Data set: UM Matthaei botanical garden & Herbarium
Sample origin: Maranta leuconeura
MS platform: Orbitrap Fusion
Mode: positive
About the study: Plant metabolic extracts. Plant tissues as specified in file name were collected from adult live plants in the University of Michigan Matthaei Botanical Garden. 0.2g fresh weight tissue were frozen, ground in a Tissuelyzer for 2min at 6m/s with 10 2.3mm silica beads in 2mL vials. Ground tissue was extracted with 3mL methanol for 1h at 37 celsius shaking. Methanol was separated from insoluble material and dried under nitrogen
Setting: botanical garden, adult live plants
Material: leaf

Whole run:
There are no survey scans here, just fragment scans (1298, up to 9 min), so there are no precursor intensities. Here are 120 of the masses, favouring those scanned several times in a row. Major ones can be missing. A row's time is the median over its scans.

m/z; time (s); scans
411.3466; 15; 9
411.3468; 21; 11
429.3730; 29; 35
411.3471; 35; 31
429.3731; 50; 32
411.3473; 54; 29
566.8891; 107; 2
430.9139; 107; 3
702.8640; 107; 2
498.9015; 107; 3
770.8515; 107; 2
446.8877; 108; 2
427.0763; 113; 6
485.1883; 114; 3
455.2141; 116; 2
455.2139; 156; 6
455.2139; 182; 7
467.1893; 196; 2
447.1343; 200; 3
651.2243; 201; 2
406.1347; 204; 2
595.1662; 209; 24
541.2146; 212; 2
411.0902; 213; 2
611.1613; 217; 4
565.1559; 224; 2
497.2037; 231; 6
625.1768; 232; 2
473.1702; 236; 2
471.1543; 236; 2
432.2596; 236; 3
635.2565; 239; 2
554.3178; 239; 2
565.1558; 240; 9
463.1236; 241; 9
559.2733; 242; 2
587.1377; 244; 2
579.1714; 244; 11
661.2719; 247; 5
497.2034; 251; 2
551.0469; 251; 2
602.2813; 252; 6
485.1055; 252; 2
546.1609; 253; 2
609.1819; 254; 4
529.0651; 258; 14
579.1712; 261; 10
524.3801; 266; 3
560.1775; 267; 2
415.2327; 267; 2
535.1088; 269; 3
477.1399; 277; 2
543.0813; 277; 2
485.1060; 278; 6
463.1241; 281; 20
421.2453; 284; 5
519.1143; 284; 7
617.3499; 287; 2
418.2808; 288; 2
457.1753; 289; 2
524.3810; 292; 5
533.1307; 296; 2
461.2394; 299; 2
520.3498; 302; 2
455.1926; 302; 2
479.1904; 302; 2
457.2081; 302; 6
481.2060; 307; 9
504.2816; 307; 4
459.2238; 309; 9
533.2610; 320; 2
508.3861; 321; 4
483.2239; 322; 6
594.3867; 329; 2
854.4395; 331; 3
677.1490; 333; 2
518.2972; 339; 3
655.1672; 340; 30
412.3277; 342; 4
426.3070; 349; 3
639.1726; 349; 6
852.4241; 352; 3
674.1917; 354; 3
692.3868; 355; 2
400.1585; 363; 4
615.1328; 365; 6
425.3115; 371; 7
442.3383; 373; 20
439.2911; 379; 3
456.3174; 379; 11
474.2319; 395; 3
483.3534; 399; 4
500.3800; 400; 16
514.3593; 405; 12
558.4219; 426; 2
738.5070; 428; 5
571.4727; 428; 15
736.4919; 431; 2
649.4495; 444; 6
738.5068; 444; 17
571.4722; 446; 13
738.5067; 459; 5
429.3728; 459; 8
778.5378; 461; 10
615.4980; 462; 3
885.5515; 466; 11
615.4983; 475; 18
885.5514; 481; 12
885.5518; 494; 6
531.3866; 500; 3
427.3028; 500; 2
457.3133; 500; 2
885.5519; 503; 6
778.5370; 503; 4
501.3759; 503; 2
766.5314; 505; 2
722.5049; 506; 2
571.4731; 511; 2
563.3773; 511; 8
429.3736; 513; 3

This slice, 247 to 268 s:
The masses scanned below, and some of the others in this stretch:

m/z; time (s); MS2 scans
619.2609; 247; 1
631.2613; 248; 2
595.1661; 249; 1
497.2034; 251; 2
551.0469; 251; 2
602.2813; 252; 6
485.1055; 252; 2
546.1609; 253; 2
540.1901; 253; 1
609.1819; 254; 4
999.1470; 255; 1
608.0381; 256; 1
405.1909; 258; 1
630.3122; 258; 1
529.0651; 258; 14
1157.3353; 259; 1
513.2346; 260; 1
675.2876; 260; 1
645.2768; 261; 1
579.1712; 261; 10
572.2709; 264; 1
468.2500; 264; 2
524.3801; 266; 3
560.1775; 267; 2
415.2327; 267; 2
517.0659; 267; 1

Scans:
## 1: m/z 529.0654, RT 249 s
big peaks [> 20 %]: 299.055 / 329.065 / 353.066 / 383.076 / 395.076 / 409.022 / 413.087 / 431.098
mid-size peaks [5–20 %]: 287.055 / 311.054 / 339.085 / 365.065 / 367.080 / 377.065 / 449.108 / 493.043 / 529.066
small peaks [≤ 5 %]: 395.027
Ion C21H21O14S+, likely [M+H]+ of C21H20O14S; structure open.
Candidates for C21H20O14S [M+H]+, with the chance of each:
- O=c1cc(-c2ccc(O)c(O)c2)oc2cc(O)c(C3OC(COS(=O)(=O)O)C(O)C(O)C3O)c(O)c12 (7%)
- O=c1cc(-c2ccc(O)c(O)c2)oc2cc(O)c(C3OC(CO)C(O)C(O)C3OS(=O)(=O)O)c(O)c12 (in silico) (6%)
- something else (87%)
Peaks:
- 529.066: precursor
- 493.043: C21H17O12S+
- 449.108: C21H21O11+
- 431.098: C21H19O10+
- 409.022: C17H13O10S+
- 383.076: C20H15O8+
- 367.080: C20H15O7+
- 365.065: C20H13O7+
- 353.066: C19H13O7+
- 329.065: C17H13O7+
- 311.054: C17H11O6+
- 299.055: C16H11O6+
- 287.055: C15H11O6+

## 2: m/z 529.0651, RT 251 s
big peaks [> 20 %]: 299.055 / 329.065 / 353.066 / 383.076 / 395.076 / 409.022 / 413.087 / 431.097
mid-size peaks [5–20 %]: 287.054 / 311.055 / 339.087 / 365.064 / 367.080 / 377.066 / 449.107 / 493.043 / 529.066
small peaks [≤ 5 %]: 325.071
Ion C21H21O14S+, likely [M+H]+ of C21H20O14S; structure open.
Candidates for C21H20O14S [M+H]+, with the chance of each:
- O=c1cc(-c2ccc(O)c(O)c2)oc2cc(O)c(C3OC(COS(=O)(=O)O)C(O)C(O)C3O)c(O)c12 (7%)
- O=c1cc(-c2ccc(O)c(O)c2)oc2cc(O)c(C3OC(CO)C(O)C(O)C3OS(=O)(=O)O)c(O)c12 (in silico) (6%)
- something else (87%)
Peaks:
- 529.066: precursor
- 493.043: C21H17O12S+
- 449.107: C21H21O11+
- 431.097: C21H19O10+
- 409.022: C17H13O10S+
- 383.076: C20H15O8+
- 367.080: C20H15O7+
- 365.064: C20H13O7+
- 353.066: C19H13O7+
- 339.087: C19H15O6+
- 329.065: C17H13O7+
- 311.055: C17H11O6+
- 299.055: C16H11O6+

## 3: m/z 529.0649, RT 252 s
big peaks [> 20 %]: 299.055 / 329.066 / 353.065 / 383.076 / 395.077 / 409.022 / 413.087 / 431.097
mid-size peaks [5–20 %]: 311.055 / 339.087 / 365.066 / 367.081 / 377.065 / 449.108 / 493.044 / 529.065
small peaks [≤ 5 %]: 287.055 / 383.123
Ion C21H21O14S+, likely [M+H]+ of C21H20O14S; structure open.
Candidates for C21H20O14S [M+H]+, with the chance of each:
- O=c1cc(-c2ccc(O)c(O)c2)oc2cc(O)c(C3OC(COS(=O)(=O)O)C(O)C(O)C3O)c(O)c12 (7%)
- O=c1cc(-c2ccc(O)c(O)c2)oc2cc(O)c(C3OC(CO)C(O)C(O)C3OS(=O)(=O)O)c(O)c12 (in silico) (6%)
- something else (87%)
Peaks:
- 529.065: precursor
- 493.044: C21H17O12S+
- 449.108: C21H21O11+
- 431.097: C21H19O10+
- 409.022: C17H13O10S+
- 383.076: C20H15O8+
- 367.081: C20H15O7+
- 365.066: C20H13O7+
- 353.065: C19H13O7+
- 339.087: C19H15O6+
- 329.066: C17H13O7+
- 311.055: C17H11O6+
- 299.055: C16H11O6+
- 287.055: C15H11O6+

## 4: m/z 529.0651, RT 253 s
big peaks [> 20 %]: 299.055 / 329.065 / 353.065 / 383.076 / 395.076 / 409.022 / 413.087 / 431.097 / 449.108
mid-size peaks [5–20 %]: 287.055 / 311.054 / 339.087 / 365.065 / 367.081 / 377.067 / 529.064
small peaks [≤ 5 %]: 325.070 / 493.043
Ion C21H21O14S+, likely [M+H]+ of C21H20O14S; structure open.
Candidates for C21H20O14S [M+H]+, with the chance of each:
- O=c1cc(-c2ccc(O)c(O)c2)oc2cc(O)c(C3OC(COS(=O)(=O)O)C(O)C(O)C3O)c(O)c12 (7%)
- O=c1cc(-c2ccc(O)c(O)c2)oc2cc(O)c(C3OC(CO)C(O)C(O)C3OS(=O)(=O)O)c(O)c12 (in silico) (6%)
- something else (87%)
Peaks:
- 529.064: precursor
- 493.043: C21H17O12S+
- 449.108: C21H21O11+
- 431.097: C21H19O10+
- 409.022: C17H13O10S+
- 383.076: C20H15O8+
- 367.081: C20H15O7+
- 365.065: C20H13O7+
- 353.065: C19H13O7+
- 339.087: C19H15O6+
- 329.065: C17H13O7+
- 311.054: C17H11O6+
- 299.055: C16H11O6+
- 287.055: C15H11O6+

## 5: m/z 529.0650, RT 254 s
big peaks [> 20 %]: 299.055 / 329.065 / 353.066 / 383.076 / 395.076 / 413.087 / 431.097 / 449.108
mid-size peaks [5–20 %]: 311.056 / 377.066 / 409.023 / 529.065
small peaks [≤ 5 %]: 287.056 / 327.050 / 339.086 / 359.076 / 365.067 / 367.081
Ion C21H21O14S+, likely [M+H]+ of C21H20O14S; structure open.
Candidates for C21H20O14S [M+H]+, with the chance of each:
- O=c1cc(-c2ccc(O)c(O)c2)oc2cc(O)c(C3OC(COS(=O)(=O)O)C(O)C(O)C3O)c(O)c12 (7%)
- O=c1cc(-c2ccc(O)c(O)c2)oc2cc(O)c(C3OC(CO)C(O)C(O)C3OS(=O)(=O)O)c(O)c12 (in silico) (6%)
- something else (87%)
Peaks:
- 529.065: precursor
- 449.108: C21H21O11+
- 431.097: C21H19O10+
- 409.023: C17H13O10S+
- 383.076: C20H15O8+
- 367.081: C20H15O7+
- 359.076: C18H15O8+
- 353.066: C19H13O7+
- 339.086: C19H15O6+
- 329.065: C17H13O7+
- 311.056: C17H11O6+
- 299.055: C16H11O6+
- 287.056: C15H11O6+

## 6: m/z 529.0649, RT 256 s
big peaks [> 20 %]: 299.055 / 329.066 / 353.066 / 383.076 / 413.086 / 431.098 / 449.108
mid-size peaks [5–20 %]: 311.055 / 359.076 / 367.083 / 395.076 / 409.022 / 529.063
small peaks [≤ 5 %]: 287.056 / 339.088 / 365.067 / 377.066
Ion C21H21O14S+, likely [M+H]+ of C21H20O14S; structure open.
Candidates for C21H20O14S [M+H]+, with the chance of each:
- O=c1cc(-c2ccc(O)c(O)c2)oc2cc(O)c(C3OC(COS(=O)(=O)O)C(O)C(O)C3O)c(O)c12 (7%)
- O=c1cc(-c2ccc(O)c(O)c2)oc2cc(O)c(C3OC(CO)C(O)C(O)C3OS(=O)(=O)O)c(O)c12 (in silico) (6%)
- something else (87%)
Peaks:
- 529.063: precursor
- 449.108: C21H21O11+
- 431.098: C21H19O10+
- 409.022: C17H13O10S+
- 383.076: C20H15O8+
- 367.083: C20H15O7+
- 359.076: C18H15O8+
- 353.066: C19H13O7+
- 329.066: C17H13O7+
- 311.055: C17H11O6+
- 299.055: C16H11O6+

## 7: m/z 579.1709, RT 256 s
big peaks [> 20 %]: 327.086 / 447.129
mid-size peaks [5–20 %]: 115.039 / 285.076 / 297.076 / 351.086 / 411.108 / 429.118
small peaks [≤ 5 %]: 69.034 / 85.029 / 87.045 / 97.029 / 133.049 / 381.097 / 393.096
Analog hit: a known compound | O=c1c(-c2ccc(O)cc2)coc2c(C3OC(CO)C(O)C(OC4OCC(O)C(O)C4O)C3O)c(O)cc(O)c12 | [M+H]+ | delta +14.0157 | +CH2. 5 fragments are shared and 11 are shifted. Ion C27H31O14+, neutral C27H30O14. Reads as one more CH2 (methylated form or homolog). The link is tentative.
Peaks:
- 447.129: C22H23O10+
- 429.118: C22H21O9+
- 411.108: C22H19O8+
- 381.097: C21H17O7+
- 351.086: C20H15O6+
- 327.086: C18H15O6+
- 297.076: C17H13O5+
- 285.076: C16H13O5+
- 115.039: C5H7O3+
- 97.029: C5H5O2+
- 87.045: C4H7O2+
- 85.029: C4H5O2+
- 69.034: C4H5O+

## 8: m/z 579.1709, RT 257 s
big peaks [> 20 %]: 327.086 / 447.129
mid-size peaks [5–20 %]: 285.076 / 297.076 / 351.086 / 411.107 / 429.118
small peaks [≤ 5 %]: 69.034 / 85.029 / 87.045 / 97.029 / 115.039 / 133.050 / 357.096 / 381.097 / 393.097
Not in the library, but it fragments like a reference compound (O=c1c(-c2ccc(O)cc2)coc2c(C3OC(CO)C(O)C(OC4OCC(O)C(O)C4O)C3O)c(O)cc(O)c12) offset by +14.0157 = +CH2. 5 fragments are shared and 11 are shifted. Likely C27H30O14, observed as [M+H]+. Probably one more CH2 (methylated form or homolog); the site is not known. The scaffold is a hypothesis.
Peaks:
- 447.129: C22H23O10+
- 429.118: C22H21O9+
- 411.107: C22H19O8+
- 381.097: C21H17O7+
- 357.096: C19H17O7+
- 351.086: C20H15O6+
- 327.086: C18H15O6+
- 297.076: C17H13O5+
- 285.076: C16H13O5+
- 115.039: C5H7O3+
- 97.029: C5H5O2+
- 87.045: C4H7O2+
- 85.029: C4H5O2+
- 69.034: C4H5O+

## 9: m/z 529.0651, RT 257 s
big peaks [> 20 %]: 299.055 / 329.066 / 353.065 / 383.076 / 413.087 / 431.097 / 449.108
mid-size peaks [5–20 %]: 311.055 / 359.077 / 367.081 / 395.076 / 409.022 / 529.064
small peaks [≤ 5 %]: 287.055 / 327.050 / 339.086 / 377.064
Ion C21H21O14S+, likely [M+H]+ of C21H20O14S; structure open.
Candidates for C21H20O14S [M+H]+, with the chance of each:
- O=c1cc(-c2ccc(O)c(O)c2)oc2cc(O)c(C3OC(COS(=O)(=O)O)C(O)C(O)C3O)c(O)c12 (7%)
- O=c1cc(-c2ccc(O)c(O)c2)oc2cc(O)c(C3OC(CO)C(O)C(O)C3OS(=O)(=O)O)c(O)c12 (in silico) (6%)
- something else (87%)
Peaks:
- 529.064: precursor
- 449.108: C21H21O11+
- 431.097: C21H19O10+
- 409.022: C17H13O10S+
- 383.076: C20H15O8+
- 367.081: C20H15O7+
- 359.077: C18H15O8+
- 353.065: C19H13O7+
- 329.066: C17H13O7+
- 311.055: C17H11O6+
- 299.055: C16H11O6+

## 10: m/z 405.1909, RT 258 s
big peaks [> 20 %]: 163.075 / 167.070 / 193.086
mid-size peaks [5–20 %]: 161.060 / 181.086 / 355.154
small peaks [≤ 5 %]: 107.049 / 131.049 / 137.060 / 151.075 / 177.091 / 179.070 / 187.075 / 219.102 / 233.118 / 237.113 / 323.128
The ion is C22H29O7+.
Peaks:
- 355.154: C21H23O5+
- 323.128: C20H19O4+
- 193.086: C11H13O3+
- 181.086: C10H13O3+
- 179.070: C10H11O3+
- 167.070: C9H11O3+
- 163.075: C10H11O2+
- 161.060: C10H9O2+
- 151.075: C9H11O2+
- 131.049: C9H7O+

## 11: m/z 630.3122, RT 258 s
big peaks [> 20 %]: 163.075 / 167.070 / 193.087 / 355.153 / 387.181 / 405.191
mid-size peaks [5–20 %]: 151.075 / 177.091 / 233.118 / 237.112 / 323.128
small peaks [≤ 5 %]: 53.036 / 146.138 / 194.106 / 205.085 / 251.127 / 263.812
Ion C30H48NO13+, likely [M+NH4]+ of C30H44O13; structure open.
Peaks:
- 405.191: C22H29O7+
- 323.128: C20H19O4+
- 237.112: C13H17O4+
- 233.118: C14H17O3+
- 205.085: C12H13O3+
- 193.087: C11H13O3+
- 177.091: C11H13O2+
- 167.070: C9H11O3+
- 163.075: C10H11O2+
- 151.075: C9H11O2+

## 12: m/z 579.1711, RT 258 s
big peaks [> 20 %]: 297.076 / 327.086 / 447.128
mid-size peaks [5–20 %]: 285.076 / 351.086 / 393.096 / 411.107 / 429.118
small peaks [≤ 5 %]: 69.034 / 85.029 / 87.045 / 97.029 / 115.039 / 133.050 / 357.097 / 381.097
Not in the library, but it fragments like a known compound (O=c1c(-c2ccc(O)cc2)coc2c(C3OC(CO)C(O)C(OC4OCC(O)C(O)C4O)C3O)c(O)cc(O)c12) offset by +14.0157 = +CH2. (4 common, 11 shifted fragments) Formula C27H30O14, [M+H]+. Probably one more CH2 (methylated form or homolog); the site is not known. The link is tentative.
Peaks:
- 447.128: C22H23O10+
- 429.118: C22H21O9+
- 411.107: C22H19O8+
- 381.097: C21H17O7+
- 357.097: C19H17O7+
- 351.086: C20H15O6+
- 327.086: C18H15O6+
- 297.076: C17H13O5+
- 285.076: C16H13O5+
- 115.039: C5H7O3+
- 97.029: C5H5O2+
- 87.045: C4H7O2+
- 85.029: C4H5O2+
- 69.034: C4H5O+

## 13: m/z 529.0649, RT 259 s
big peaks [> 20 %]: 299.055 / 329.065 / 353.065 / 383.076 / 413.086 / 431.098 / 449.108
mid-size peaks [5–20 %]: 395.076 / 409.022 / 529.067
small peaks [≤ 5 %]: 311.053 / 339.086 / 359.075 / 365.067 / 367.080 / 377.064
Ion C21H21O14S+, likely [M+H]+ of C21H20O14S; structure open.
Candidates for C21H20O14S [M+H]+, with the chance of each:
- O=c1cc(-c2ccc(O)c(O)c2)oc2cc(O)c(C3OC(COS(=O)(=O)O)C(O)C(O)C3O)c(O)c12 (7%)
- O=c1cc(-c2ccc(O)c(O)c2)oc2cc(O)c(C3OC(CO)C(O)C(O)C3OS(=O)(=O)O)c(O)c12 (in silico) (6%)
- something else (87%)
Peaks:
- 529.067: precursor
- 449.108: C21H21O11+
- 431.098: C21H19O10+
- 409.022: C17H13O10S+
- 383.076: C20H15O8+
- 353.065: C19H13O7+
- 329.065: C17H13O7+
- 299.055: C16H11O6+

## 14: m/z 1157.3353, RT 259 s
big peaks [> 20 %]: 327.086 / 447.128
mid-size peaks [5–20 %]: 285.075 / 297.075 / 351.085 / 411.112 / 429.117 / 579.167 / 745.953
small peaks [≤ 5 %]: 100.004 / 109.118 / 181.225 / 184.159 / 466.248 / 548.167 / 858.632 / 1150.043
Appears at about the same time as scan 7, and the two masses fit one molecule, C27H30O14, as [M+H]+ there and [2M+H]+ here. That would make the ion C54H61O28+.
Peaks:
- 447.128: C22H23O10+
- 429.117: C22H21O9+
- 411.112: C15H23O13+
- 327.086: C18H15O6+
- 297.075: C17H13O5+
- 285.075: C16H13O5+

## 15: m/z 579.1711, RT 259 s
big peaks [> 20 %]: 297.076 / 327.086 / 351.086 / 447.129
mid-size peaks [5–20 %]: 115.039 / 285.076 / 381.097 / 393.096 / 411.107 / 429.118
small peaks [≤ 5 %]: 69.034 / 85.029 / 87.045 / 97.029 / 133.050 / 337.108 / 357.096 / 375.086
Ion C27H31O14+, likely [M+H]+ of C27H30O14; structure open.
Peaks:
- 447.129: C22H23O10+
- 429.118: C22H21O9+
- 411.107: C22H19O8+
- 381.097: C21H17O7+
- 351.086: C20H15O6+
- 327.086: C18H15O6+
- 297.076: C17H13O5+
- 285.076: C16H13O5+
- 115.039: C5H7O3+
- 87.045: C4H7O2+

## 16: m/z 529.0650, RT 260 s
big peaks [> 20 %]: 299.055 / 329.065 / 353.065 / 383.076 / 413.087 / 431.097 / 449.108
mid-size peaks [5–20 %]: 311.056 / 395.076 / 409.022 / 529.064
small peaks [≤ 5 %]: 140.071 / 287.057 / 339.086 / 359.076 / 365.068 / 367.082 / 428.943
Ion C21H21O14S+, likely [M+H]+ of C21H20O14S; structure open.
Candidates for C21H20O14S [M+H]+, with the chance of each:
- O=c1cc(-c2ccc(O)c(O)c2)oc2cc(O)c(C3OC(COS(=O)(=O)O)C(O)C(O)C3O)c(O)c12 (7%)
- O=c1cc(-c2ccc(O)c(O)c2)oc2cc(O)c(C3OC(CO)C(O)C(O)C3OS(=O)(=O)O)c(O)c12 (in silico) (6%)
- something else (87%)
Peaks:
- 529.064: precursor
- 449.108: C21H21O11+
- 431.097: C21H19O10+
- 409.022: C17H13O10S+
- 383.076: C20H15O8+
- 359.076: C18H15O8+
- 353.065: C19H13O7+
- 339.086: C19H15O6+
- 329.065: C17H13O7+
- 311.056: C17H11O6+
- 299.055: C16H11O6+

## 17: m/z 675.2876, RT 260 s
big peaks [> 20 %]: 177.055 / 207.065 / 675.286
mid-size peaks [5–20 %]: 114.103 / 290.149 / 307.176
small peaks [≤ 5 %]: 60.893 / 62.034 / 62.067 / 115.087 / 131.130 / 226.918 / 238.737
The ion is C32H43N4O12+.
Peaks:
- 675.286: precursor
- 290.149: C15H20N3O3+
- 207.065: C11H11O4+
- 177.055: C10H9O3+
- 131.130: C5H15N4+
- 115.087: C5H11N2O+
- 114.103: C5H12N3+

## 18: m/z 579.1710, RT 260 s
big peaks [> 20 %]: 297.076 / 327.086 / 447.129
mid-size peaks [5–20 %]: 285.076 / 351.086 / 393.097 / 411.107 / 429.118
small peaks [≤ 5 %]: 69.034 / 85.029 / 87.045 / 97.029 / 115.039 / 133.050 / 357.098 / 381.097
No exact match. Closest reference: a known compound, O=c1c(-c2ccc(O)cc2)coc2c(C3OC(CO)C(O)C(OC4OCC(O)C(O)C4O)C3O)c(O)cc(O)c12 ([M+H]+ 565.1552), shifted by +14.0157 (+CH2). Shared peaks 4, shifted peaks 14. That gives C27H30O14 ([M+H]+). Reads as one more CH2 (methylated form or homolog). Treat the relationship as a lead only.
Peaks:
- 447.129: C22H23O10+
- 429.118: C22H21O9+
- 411.107: C22H19O8+
- 381.097: C21H17O7+
- 357.098: C19H17O7+
- 351.086: C20H15O6+
- 327.086: C18H15O6+
- 297.076: C17H13O5+
- 285.076: C16H13O5+
- 115.039: C5H7O3+
- 97.029: C5H5O2+
- 87.045: C4H7O2+
- 85.029: C4H5O2+
- 69.034: C4H5O+

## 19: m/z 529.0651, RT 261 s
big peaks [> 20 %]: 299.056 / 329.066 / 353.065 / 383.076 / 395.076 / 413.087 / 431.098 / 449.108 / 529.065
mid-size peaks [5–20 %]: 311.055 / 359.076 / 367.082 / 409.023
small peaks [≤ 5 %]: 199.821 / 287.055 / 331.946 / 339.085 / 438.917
Ion C21H21O14S+, likely [M+H]+ of C21H20O14S; structure open.
Candidates for C21H20O14S [M+H]+, with the chance of each:
- O=c1cc(-c2ccc(O)c(O)c2)oc2cc(O)c(C3OC(COS(=O)(=O)O)C(O)C(O)C3O)c(O)c12 (7%)
- O=c1cc(-c2ccc(O)c(O)c2)oc2cc(O)c(C3OC(CO)C(O)C(O)C3OS(=O)(=O)O)c(O)c12 (in silico) (6%)
- something else (87%)
Peaks:
- 529.065: precursor
- 449.108: C21H21O11+
- 431.098: C21H19O10+
- 409.023: C17H13O10S+
- 383.076: C20H15O8+
- 367.082: C20H15O7+
- 359.076: C18H15O8+
- 353.065: C19H13O7+
- 339.085: C19H15O6+
- 329.066: C17H13O7+
- 311.055: C17H11O6+
- 299.056: C16H11O6+
- 287.055: C15H11O6+

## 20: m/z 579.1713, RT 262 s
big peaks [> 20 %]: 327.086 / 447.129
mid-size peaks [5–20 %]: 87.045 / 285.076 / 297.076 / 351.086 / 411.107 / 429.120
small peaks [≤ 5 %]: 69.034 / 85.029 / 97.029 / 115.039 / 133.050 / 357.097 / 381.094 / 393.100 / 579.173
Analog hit: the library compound | O=c1c(-c2ccc(O)cc2)coc2c(C3OC(CO)C(O)C(OC4OCC(O)C(O)C4O)C3O)c(O)cc(O)c12 | [M+H]+ | delta +14.0157 | +CH2. (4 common, 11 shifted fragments) Likely C27H30O14, observed as [M+H]+. Most simply one more CH2 (methylated form or homolog), position undetermined. Treat the relationship as a lead only.
Peaks:
- 579.173: precursor
- 447.129: C22H23O10+
- 429.120: C22H21O9+
- 411.107: C22H19O8+
- 357.097: C19H17O7+
- 351.086: C20H15O6+
- 327.086: C18H15O6+
- 297.076: C17H13O5+
- 285.076: C16H13O5+
- 115.039: C5H7O3+
- 97.029: C5H5O2+
- 87.045: C4H7O2+
- 85.029: C4H5O2+
- 69.034: C4H5O+

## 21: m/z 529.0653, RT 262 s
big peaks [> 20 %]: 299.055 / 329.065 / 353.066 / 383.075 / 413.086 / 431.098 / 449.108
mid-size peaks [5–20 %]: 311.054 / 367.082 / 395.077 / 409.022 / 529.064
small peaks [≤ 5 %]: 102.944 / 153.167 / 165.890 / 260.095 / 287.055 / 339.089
Ion C21H21O14S+, likely [M+H]+ of C21H20O14S; structure open.
Candidates for C21H20O14S [M+H]+, with the chance of each:
- O=c1cc(-c2ccc(O)c(O)c2)oc2cc(O)c(C3OC(COS(=O)(=O)O)C(O)C(O)C3O)c(O)c12 (7%)
- O=c1cc(-c2ccc(O)c(O)c2)oc2cc(O)c(C3OC(CO)C(O)C(O)C3OS(=O)(=O)O)c(O)c12 (in silico) (6%)
- something else (87%)
Peaks:
- 529.064: precursor
- 449.108: C21H21O11+
- 431.098: C21H19O10+
- 409.022: C17H13O10S+
- 383.075: C20H15O8+
- 367.082: C20H15O7+
- 353.066: C19H13O7+
- 329.065: C17H13O7+
- 311.054: C17H11O6+
- 299.055: C16H11O6+

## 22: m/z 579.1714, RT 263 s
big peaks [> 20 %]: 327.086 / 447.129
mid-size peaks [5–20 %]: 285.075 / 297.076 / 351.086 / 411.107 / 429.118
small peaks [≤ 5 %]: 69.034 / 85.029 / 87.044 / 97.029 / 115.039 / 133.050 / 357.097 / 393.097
Level 3: related to the [M+H]+ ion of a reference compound, O=c1c(-c2ccc(O)cc2)coc2c(C3OC(CO)C(O)C(OC4OCC(O)C(O)C4O)C3O)c(O)cc(O)c12, with +CH2 (+14.0157 Da). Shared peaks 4, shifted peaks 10. Ion C27H31O14+, neutral C27H30O14. Treat the relationship as a lead only.
Peaks:
- 447.129: C22H23O10+
- 429.118: C22H21O9+
- 411.107: C22H19O8+
- 357.097: C19H17O7+
- 351.086: C20H15O6+
- 327.086: C18H15O6+
- 297.076: C17H13O5+
- 285.075: C16H13O5+
- 115.039: C5H7O3+
- 97.029: C5H5O2+
- 87.044: C4H7O2+
- 85.029: C4H5O2+
- 69.034: C4H5O+

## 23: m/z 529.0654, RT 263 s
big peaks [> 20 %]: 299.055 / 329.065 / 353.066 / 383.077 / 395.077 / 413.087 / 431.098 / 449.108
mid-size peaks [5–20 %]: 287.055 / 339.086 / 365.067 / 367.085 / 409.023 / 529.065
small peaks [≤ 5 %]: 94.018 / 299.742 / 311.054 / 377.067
Ion C21H21O14S+, likely [M+H]+ of C21H20O14S; structure open.
Candidates for C21H20O14S [M+H]+, with the chance of each:
- O=c1cc(-c2ccc(O)c(O)c2)oc2cc(O)c(C3OC(COS(=O)(=O)O)C(O)C(O)C3O)c(O)c12 (7%)
- O=c1cc(-c2ccc(O)c(O)c2)oc2cc(O)c(C3OC(CO)C(O)C(O)C3OS(=O)(=O)O)c(O)c12 (in silico) (6%)
- something else (87%)
Peaks:
- 529.065: precursor
- 449.108: C21H21O11+
- 431.098: C21H19O10+
- 409.023: C17H13O10S+
- 383.077: C20H15O8+
- 367.085: C17H19O7S+
- 365.067: C20H13O7+
- 353.066: C19H13O7+
- 339.086: C19H15O6+
- 329.065: C17H13O7+
- 311.054: C17H11O6+
- 299.055: C16H11O6+
- 287.055: C15H11O6+

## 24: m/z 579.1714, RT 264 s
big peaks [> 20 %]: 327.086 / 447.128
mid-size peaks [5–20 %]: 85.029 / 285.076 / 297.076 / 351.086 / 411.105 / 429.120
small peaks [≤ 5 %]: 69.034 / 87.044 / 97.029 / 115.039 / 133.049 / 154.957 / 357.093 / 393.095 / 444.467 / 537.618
Level 3: related to the [M+H]+ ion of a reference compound, O=c1c(-c2ccc(O)cc2)coc2c(C3OC(CO)C(O)C(OC4OCC(O)C(O)C4O)C3O)c(O)cc(O)c12, with +CH2 (+14.0157 Da). 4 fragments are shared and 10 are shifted. That gives C27H30O14 ([M+H]+). The scaffold is a hypothesis.
Peaks:
- 447.128: C22H23O10+
- 429.120: C22H21O9+
- 351.086: C20H15O6+
- 327.086: C18H15O6+
- 297.076: C17H13O5+
- 285.076: C16H13O5+
- 115.039: C5H7O3+
- 97.029: C5H5O2+
- 87.044: C4H7O2+
- 85.029: C4H5O2+
- 69.034: C4H5O+

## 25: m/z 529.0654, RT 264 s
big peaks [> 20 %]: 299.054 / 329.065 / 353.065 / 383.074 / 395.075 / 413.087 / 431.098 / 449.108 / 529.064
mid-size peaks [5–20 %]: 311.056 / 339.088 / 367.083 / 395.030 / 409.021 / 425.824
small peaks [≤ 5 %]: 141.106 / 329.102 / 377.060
Ion C21H21O14S+, likely [M+H]+ of C21H20O14S; structure open.
Candidates for C21H20O14S [M+H]+, with the chance of each:
- O=c1cc(-c2ccc(O)c(O)c2)oc2cc(O)c(C3OC(COS(=O)(=O)O)C(O)C(O)C3O)c(O)c12 (7%)
- O=c1cc(-c2ccc(O)c(O)c2)oc2cc(O)c(C3OC(CO)C(O)C(O)C3OS(=O)(=O)O)c(O)c12 (in silico) (6%)
- something else (87%)
Peaks:
- 529.064: precursor
- 449.108: C21H21O11+
- 431.098: C21H19O10+
- 395.030: C13H15O12S+
- 367.083: C20H15O7+
- 353.065: C19H13O7+
- 339.088: C19H15O6+
- 329.102: C18H17O6+
- 329.065: C17H13O7+
- 311.056: C17H11O6+

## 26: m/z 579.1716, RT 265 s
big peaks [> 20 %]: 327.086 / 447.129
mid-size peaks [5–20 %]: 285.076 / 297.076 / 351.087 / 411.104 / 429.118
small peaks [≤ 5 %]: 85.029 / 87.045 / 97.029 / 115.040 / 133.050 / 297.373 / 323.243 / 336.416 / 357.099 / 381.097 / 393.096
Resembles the [M+H]+ spectrum of a known compound (O=c1c(-c2ccc(O)cc2)coc2c(C3OC(CO)C(O)C(OC4OCC(O)C(O)C4O)C3O)c(O)cc(O)c12, m/z 565.1552); the precursor differs by +CH2. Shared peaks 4, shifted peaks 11. So [M+H]+ of C27H30O14. The scaffold is a hypothesis.
Peaks:
- 447.129: C22H23O10+
- 429.118: C22H21O9+
- 381.097: C21H17O7+
- 351.087: C20H15O6+
- 327.086: C18H15O6+
- 297.076: C17H13O5+
- 285.076: C16H13O5+
- 115.040: C5H7O3+
- 97.029: C5H5O2+
- 87.045: C4H7O2+
- 85.029: C4H5O2+

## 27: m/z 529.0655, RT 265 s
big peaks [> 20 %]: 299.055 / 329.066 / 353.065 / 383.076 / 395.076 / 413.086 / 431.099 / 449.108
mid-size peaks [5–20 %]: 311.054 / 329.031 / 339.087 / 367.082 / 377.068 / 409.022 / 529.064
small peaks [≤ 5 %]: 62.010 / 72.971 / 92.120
Ion C21H21O14S+, likely [M+H]+ of C21H20O14S; structure open.
Candidates for C21H20O14S [M+H]+, with the chance of each:
- O=c1cc(-c2ccc(O)c(O)c2)oc2cc(O)c(C3OC(COS(=O)(=O)O)C(O)C(O)C3O)c(O)c12 (7%)
- O=c1cc(-c2ccc(O)c(O)c2)oc2cc(O)c(C3OC(CO)C(O)C(O)C3OS(=O)(=O)O)c(O)c12 (in silico) (6%)
- something else (87%)
Peaks:
- 529.064: precursor
- 449.108: C21H21O11+
- 431.099: C21H19O10+
- 409.022: C17H13O10S+
- 383.076: C20H15O8+
- 377.068: C18H17O7S+
- 367.082: C20H15O7+
- 353.065: C19H13O7+
- 339.087: C19H15O6+
- 329.066: C17H13O7+
- 329.031: C16H9O8+
- 311.054: C17H11O6+
- 299.055: C16H11O6+

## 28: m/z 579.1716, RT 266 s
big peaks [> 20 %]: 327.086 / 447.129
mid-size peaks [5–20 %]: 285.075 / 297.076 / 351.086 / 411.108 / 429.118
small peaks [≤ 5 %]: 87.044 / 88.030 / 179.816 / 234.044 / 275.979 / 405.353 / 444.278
Ion C27H31O14+, likely [M+H]+ of C27H30O14; structure open.
Peaks:
- 447.129: C22H23O10+
- 429.118: C22H21O9+
- 411.108: C22H19O8+
- 351.086: C20H15O6+
- 327.086: C18H15O6+
- 297.076: C17H13O5+
- 285.075: C16H13O5+
- 87.044: C4H7O2+

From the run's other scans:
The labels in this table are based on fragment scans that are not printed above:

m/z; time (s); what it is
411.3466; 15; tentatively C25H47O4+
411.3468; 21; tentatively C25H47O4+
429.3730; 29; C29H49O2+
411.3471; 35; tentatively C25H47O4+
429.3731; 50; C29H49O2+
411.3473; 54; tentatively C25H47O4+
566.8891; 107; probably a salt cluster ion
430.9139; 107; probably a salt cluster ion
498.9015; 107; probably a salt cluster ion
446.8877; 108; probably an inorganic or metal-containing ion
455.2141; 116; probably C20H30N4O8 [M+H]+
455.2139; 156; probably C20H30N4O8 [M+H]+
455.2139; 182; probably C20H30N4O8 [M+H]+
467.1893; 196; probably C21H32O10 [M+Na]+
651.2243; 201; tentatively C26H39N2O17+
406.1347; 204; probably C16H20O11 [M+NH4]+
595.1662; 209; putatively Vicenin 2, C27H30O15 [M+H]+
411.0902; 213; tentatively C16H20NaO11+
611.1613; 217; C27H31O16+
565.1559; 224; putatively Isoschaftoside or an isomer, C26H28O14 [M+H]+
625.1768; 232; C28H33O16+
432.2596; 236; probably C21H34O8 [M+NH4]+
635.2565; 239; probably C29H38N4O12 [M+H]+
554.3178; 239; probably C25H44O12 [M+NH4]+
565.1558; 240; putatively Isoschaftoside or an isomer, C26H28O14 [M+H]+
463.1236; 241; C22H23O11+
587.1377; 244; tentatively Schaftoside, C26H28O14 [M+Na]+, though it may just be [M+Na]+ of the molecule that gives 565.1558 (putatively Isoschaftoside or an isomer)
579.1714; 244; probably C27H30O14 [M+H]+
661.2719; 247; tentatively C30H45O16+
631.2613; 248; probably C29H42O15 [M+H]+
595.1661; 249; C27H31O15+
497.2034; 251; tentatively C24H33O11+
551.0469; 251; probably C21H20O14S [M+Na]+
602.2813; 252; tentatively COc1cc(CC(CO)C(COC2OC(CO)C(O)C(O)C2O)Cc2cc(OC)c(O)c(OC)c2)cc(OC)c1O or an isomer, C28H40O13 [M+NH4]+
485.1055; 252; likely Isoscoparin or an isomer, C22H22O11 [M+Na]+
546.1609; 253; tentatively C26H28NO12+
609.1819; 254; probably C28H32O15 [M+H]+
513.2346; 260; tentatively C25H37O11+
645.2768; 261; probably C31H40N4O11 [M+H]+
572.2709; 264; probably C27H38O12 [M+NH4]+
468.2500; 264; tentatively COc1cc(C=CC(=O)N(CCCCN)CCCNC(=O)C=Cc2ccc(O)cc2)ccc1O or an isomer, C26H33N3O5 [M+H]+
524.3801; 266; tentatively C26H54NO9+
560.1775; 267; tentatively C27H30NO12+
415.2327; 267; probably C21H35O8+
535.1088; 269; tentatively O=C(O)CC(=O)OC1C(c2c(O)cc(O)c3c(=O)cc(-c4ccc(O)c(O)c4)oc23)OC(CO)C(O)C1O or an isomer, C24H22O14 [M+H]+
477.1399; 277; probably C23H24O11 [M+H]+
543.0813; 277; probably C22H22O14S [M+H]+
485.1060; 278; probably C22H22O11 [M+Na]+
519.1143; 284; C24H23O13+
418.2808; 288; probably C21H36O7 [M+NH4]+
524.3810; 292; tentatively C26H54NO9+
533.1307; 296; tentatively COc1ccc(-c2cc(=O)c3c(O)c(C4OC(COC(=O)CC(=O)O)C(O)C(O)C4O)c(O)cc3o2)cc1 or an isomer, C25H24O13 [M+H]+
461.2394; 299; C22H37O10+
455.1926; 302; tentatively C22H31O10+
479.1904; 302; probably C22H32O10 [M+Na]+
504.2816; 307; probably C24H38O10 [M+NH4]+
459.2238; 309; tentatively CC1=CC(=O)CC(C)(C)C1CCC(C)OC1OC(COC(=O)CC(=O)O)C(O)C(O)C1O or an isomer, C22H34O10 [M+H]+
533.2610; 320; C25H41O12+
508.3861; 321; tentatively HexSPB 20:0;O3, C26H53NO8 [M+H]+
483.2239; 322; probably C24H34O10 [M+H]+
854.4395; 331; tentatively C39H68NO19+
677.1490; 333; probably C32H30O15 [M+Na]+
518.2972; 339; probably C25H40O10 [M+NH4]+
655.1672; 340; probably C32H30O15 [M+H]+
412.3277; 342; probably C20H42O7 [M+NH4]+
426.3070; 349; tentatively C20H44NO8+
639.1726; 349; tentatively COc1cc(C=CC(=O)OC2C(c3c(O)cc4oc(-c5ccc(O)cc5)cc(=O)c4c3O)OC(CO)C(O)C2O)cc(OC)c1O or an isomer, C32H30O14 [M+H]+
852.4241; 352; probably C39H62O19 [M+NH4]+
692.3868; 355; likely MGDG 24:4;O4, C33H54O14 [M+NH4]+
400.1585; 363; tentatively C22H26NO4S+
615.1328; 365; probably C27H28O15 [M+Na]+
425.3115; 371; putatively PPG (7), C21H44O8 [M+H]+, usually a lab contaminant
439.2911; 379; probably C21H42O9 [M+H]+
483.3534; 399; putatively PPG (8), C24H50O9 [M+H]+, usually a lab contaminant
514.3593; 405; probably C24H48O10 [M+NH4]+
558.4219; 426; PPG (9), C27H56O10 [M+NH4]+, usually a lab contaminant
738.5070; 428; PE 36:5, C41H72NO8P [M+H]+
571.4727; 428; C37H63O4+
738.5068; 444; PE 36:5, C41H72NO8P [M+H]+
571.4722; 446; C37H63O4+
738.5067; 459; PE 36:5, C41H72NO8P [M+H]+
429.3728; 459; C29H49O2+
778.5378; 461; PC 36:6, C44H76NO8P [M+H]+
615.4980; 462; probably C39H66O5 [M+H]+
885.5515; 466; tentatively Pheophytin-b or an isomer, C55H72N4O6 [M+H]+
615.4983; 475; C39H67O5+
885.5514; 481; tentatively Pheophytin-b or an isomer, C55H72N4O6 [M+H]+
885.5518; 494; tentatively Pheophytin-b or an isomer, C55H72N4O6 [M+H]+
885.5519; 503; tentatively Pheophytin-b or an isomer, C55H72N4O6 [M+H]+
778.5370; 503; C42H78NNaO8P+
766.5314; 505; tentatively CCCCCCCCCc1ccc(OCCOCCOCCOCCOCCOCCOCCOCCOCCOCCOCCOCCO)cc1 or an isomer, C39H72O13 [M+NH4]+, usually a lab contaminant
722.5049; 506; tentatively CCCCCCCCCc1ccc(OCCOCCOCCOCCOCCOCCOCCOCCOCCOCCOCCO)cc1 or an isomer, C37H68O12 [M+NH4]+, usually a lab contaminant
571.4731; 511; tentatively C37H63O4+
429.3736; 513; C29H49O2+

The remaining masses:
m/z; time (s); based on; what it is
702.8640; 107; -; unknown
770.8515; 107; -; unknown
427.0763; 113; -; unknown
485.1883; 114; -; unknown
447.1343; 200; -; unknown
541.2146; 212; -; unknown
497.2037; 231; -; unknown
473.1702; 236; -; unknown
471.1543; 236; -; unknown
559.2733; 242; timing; probably [M+Na]+ of the molecule that gives 554.3178 (C25H44O12)
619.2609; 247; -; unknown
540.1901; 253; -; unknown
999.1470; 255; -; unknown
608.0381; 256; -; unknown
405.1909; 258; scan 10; C22H29O7+
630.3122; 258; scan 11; probably C30H44O13 [M+NH4]+
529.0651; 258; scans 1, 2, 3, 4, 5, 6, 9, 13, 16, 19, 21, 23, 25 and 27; probably C21H20O14S [M+H]+
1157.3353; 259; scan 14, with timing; probably [2M+H]+ of the molecule that gives 579.1712 (C27H30O14)
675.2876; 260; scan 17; C32H43N4O12+
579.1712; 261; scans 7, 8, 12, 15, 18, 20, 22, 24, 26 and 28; probably C27H30O14 [M+H]+
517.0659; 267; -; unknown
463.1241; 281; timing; probably [M+H]+ of the molecule that gives 485.1060 (C22H22O11)
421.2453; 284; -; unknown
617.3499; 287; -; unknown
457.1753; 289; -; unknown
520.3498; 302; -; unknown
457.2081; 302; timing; probably [M+H]+ of the molecule that gives 479.1904 (C22H32O10)
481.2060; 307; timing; probably [M+Na]+ of the molecule that gives 459.2238 (C22H34O10)
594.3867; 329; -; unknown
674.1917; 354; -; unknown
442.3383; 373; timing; probably [M+NH4]+ of the molecule that gives 425.3115 (putatively PPG (7)), usually a lab contaminant
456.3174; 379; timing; probably [M+NH4]+ of the molecule that gives 439.2911 (C21H42O9)
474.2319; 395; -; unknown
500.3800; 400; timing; probably [M+NH4]+ of the molecule that gives 483.3534 (putatively PPG (8)), usually a lab contaminant
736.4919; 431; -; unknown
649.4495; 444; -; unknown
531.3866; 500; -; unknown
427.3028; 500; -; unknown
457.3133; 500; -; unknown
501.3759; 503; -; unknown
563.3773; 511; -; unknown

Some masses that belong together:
- At 239 s, 2 masses probably come from one molecule, C25H44O12: 554.3178 [M+NH4]+ and 559.2733 [M+Na]+.
- At 261 s, 2 masses probably come from one molecule, C27H30O14: 579.1712 [M+H]+ and 1157.3353 [2M+H]+.
- At 278 s, 2 masses probably come from one molecule, C22H22O11: 485.1060 [M+Na]+ and 463.1241 [M+H]+.
- At 302 s, 2 masses probably come from one molecule, C22H32O10: 479.1904 [M+Na]+ and 457.2081 [M+H]+.
- At 309 s, 2 masses probably come from one molecule, tentatively CC1=CC(=O)CC(C)(C)C1CCC(C)OC1OC(COC(=O)CC(=O)O)C(O)C(O)C1O or an isomer (C22H34O10): 459.2238 [M+H]+ and 481.2060 [M+Na]+.
- At 371 s, 2 masses probably come from one molecule, putatively PPG (7) (C21H44O8), usually a lab contaminant: 425.3115 [M+H]+ and 442.3383 [M+NH4]+.
- At 379 s, 2 masses probably come from one molecule, C21H42O9: 439.2911 [M+H]+ and 456.3174 [M+NH4]+.
- At 399 s, 2 masses probably come from one molecule, putatively PPG (8) (C24H50O9), usually a lab contaminant: 483.3534 [M+H]+ and 500.3800 [M+NH4]+.